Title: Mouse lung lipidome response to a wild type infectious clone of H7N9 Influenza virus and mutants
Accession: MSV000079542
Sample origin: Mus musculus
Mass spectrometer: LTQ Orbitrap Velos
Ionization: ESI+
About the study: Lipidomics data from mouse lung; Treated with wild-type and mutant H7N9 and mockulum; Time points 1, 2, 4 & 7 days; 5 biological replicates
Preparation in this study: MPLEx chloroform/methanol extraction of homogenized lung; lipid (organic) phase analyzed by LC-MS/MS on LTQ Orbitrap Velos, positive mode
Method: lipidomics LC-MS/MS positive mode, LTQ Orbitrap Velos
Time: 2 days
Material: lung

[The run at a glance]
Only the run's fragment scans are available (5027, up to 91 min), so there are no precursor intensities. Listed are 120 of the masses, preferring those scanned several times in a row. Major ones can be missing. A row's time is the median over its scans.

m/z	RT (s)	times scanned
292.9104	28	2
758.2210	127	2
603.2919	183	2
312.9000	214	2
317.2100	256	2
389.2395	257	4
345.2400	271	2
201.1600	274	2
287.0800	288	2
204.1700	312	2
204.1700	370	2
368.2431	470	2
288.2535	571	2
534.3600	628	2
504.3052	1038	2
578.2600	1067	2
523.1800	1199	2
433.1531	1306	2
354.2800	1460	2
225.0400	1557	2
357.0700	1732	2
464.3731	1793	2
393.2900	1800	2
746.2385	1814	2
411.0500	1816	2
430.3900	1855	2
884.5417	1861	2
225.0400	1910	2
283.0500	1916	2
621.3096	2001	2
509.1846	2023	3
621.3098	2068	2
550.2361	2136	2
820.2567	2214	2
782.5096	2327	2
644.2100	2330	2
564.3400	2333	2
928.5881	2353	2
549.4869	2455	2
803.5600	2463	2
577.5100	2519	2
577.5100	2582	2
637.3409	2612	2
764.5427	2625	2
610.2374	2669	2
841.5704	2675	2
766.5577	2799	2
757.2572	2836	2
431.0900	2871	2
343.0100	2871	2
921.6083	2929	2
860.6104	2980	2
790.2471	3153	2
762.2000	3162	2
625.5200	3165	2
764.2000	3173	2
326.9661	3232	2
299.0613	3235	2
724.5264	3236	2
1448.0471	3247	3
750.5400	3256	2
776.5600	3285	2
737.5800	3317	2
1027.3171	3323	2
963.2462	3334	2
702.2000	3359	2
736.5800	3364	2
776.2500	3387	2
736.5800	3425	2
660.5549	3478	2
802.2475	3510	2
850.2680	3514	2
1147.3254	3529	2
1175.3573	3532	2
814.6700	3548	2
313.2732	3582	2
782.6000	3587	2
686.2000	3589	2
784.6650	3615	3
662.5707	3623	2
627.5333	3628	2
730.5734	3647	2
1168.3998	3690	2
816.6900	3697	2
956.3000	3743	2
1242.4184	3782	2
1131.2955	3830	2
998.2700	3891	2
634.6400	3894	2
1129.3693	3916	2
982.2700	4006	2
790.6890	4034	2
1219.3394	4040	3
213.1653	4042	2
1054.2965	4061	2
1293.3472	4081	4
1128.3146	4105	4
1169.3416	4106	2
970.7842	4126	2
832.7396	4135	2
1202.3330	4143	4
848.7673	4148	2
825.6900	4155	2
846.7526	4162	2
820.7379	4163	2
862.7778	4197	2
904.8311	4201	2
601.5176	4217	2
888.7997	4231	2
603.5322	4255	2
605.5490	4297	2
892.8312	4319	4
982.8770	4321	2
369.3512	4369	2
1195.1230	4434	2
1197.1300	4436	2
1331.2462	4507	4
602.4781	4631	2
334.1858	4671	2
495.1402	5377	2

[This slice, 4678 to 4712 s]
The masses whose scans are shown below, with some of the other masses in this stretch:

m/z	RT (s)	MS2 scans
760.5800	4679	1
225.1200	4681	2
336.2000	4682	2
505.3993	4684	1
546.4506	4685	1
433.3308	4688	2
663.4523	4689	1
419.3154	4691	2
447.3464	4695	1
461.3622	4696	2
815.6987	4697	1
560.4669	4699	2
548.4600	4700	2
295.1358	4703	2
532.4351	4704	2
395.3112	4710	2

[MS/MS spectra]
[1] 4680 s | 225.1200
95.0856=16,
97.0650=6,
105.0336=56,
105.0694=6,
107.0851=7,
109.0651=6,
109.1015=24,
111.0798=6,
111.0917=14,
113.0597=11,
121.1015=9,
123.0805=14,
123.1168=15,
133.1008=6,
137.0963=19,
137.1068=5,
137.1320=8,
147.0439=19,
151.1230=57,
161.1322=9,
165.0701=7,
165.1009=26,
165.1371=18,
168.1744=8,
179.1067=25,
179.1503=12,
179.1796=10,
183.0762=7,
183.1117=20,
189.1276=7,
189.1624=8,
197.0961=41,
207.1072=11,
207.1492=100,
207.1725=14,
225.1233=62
By mass alone: 113.0597 C6H9O2+, 111.0917 C6H11N2+, 97.0650 C6H9O+, 95.0856 C7H11+. No formula scored well. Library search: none.

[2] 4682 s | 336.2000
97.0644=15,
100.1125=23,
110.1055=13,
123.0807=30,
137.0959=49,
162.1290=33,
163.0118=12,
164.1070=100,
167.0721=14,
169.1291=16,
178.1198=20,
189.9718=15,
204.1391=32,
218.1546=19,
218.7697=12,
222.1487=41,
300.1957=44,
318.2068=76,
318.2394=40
By mass alone: 164.1070 C10H14NO+, 137.0959 C9H13O+, 123.0807 C8H11O+, 100.1125 C6H14N+. No formula scored well. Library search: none.

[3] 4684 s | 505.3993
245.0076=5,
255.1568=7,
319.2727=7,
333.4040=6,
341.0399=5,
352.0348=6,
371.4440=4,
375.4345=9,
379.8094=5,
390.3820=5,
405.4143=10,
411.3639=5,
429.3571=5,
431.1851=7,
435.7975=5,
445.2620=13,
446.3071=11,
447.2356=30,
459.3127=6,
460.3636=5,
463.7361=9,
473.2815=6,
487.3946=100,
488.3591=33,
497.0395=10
Ion formula probably C30H53N2O4+.

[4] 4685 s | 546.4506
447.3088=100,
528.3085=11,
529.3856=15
Ion formula probably C34H60NO4+. A better scan would help confirm this. Much of the strong signal is not assigned to this ion.

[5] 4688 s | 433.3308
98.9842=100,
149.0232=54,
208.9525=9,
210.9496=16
Ion formula probably C27H45O4+. Much of the strong signal is not assigned to this ion.

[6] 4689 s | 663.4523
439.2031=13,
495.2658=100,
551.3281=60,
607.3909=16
Precursor loses C4H8 to 607.3909. Fragment formulas: 551.3281 C34H48O4P+, 495.2658 C30H40O4P+. [M+H]+ of C42H63O4P, probably Tris(2,4-di-tert-butylphenyl)phosphate, CC(C)(C)c1ccc(OP(=O)(Oc2ccc(C(C)(C)C)cc2C(C)(C)C)Oc2ccc(C(C)(C)C)cc2C(C)(C)C)c(C(C)(C)C)c1. Class: Organic phosphoric acids and derivatives.
Ranked candidates for C42H63O4P [M+H]+: Tris(2,4-di-tert-butylphenyl)phosphate, CC(C)(C)c1ccc(OP(=O)(Oc2ccc(C(C)(C)C)cc2C(C)(C)C)Oc2ccc(C(C)(C)C)cc2C(C)(C)C)c(C(C)(C)C)c1: 0.80; tris(3,5-ditert-butylphenyl) phosphate, CC(C)(C)c1cc(OP(=O)(Oc2cc(C(C)(C)C)cc(C(C)(C)C)c2)Oc2cc(C(C)(C)C)cc(C(C)(C)C)c2)cc(C(C)(C)C)c1: 0.04; not listed: 0.16

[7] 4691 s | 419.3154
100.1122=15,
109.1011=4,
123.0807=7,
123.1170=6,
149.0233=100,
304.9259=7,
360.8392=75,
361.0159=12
Fragment formulas: 149.0233 C8H5O3+, 123.1170 C9H15+, 123.0807 C8H11O+, 109.1011 C8H13+. Tentatively Diisononyl phthalate, CC(C)CCCCCCOC(=O)c1ccccc1C(=O)OCCCCCCC(C)C or a related isomer (C26H42O4, [M+H]+).

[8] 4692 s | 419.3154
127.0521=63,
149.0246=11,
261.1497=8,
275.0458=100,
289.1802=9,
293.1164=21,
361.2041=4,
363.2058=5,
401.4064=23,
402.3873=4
Ion formula probably C26H43O4+. A better scan would help confirm this. Much of the strong signal is not assigned to this ion.

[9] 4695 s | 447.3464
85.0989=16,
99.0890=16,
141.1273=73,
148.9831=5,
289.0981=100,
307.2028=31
Ion formula probably C28H47O4+. Much of the strong signal is not assigned to this ion.

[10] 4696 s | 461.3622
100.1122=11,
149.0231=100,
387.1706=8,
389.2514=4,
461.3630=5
Ion C29H49O4+, likely [M+H]+ of C29H48O4; structure open. Class: Benzene and substituted derivatives.
Ranked candidates for C29H48O4 [M+H]+: 1-O-decyl 2-O-undecyl benzene-1,2-dicarboxylate, CCCCCCCCCCCOC(=O)c1ccccc1C(=O)OCCCCCCCCCC: 0.16; 2-henicosoxycarbonylbenzoic acid, CCCCCCCCCCCCCCCCCCCCCOC(=O)c1ccccc1C(=O)O: 0.10; 2-O-heptan-2-yl 1-O-tetradecyl benzene-1,2-dicarboxylate, CCCCCCCCCCCCCCOC(=O)c1ccccc1C(=O)OC(C)CCCCC: 0.03; not listed: 0.71

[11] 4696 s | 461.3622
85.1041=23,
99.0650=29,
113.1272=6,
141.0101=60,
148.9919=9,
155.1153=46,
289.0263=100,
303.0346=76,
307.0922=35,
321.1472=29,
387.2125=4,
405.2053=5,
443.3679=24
Composition C29H49O4+; not identified further. A better scan would help confirm this. Much of the strong signal is not assigned to this ion.

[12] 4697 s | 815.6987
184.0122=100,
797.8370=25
Ion formula probably C47H96N2O6P+. A better scan would help confirm this.

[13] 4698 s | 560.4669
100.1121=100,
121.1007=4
Assigned ions: 121.1007 C9H13+, 100.1121 C6H14N+. Ion formula probably C35H62NO4+.

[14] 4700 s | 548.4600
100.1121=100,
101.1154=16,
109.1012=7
By mass alone: 109.1012 C8H13+, 100.1121 C6H14N+. No formula scored well. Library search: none.

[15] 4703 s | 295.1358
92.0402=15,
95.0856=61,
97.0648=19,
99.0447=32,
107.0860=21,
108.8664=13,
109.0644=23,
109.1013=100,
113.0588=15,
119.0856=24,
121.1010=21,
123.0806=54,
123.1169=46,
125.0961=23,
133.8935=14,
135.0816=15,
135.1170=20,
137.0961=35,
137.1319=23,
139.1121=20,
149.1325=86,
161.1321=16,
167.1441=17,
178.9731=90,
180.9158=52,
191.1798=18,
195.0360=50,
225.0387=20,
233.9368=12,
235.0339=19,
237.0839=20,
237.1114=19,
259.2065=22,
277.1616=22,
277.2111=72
By mass alone: 149.1325 C11H17+, 123.1169 C9H15+, 123.0806 C8H11O+, 109.1013 C8H13+, 95.0856 C7H11+. No formula scored well. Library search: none.

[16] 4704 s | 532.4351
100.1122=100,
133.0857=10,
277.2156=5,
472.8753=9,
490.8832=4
Ion formula probably C33H58NO4+. A better scan would help confirm this.

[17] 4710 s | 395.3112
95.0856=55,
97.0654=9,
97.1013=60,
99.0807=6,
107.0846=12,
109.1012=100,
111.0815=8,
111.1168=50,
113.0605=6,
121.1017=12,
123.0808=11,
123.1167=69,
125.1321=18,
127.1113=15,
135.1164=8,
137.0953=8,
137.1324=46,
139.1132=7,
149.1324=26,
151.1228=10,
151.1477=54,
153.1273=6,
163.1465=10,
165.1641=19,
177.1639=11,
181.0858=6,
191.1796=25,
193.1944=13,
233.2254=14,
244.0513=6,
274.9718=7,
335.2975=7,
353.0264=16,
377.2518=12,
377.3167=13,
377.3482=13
By mass alone: 151.1477 C11H19+, 123.1167 C9H15+, 109.1012 C8H13+, 97.1013 C7H13+, 95.0856 C7H11+. Tentative formulas, best first: C19H43N2O6+ 0.12. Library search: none.

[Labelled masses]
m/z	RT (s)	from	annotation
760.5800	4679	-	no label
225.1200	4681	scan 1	no label
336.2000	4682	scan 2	no label
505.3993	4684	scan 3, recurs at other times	tentatively C30H53N2O4+ (perhaps background, or a peak's tail)
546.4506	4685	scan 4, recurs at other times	tentatively C34H60NO4+ (the spectrum may be mixed) (perhaps background, or a peak's tail)
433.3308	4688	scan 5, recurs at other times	tentatively C27H45O4+ (the spectrum may be mixed) (perhaps background, or a peak's tail)
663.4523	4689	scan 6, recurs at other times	likely Tris(2,4-di-tert-butylphenyl)phosphate, C42H63O4P [M+H]+, usually a lab contaminant (perhaps background, or a peak's tail)
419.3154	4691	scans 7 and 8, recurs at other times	tentatively Diisononyl phthalate or an isomer, C26H42O4 [M+H]+, usually a lab contaminant (perhaps background, or a peak's tail)
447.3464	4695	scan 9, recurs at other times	tentatively C28H47O4+ (the spectrum may be mixed) (perhaps background, or a peak's tail)
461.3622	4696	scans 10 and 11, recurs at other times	probably C29H48O4 [M+H]+ (perhaps background, or a peak's tail)
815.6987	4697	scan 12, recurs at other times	tentatively C47H96N2O6P+ (perhaps background, or a peak's tail)
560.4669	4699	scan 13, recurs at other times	tentatively C35H62NO4+ (perhaps background, or a peak's tail)
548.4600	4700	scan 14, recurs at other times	no label (perhaps background, or a peak's tail)
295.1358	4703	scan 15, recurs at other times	no label (perhaps background, or a peak's tail)
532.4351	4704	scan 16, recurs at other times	tentatively C33H58NO4+ (perhaps background, or a peak's tail)
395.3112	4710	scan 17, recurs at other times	no label (perhaps background, or a peak's tail)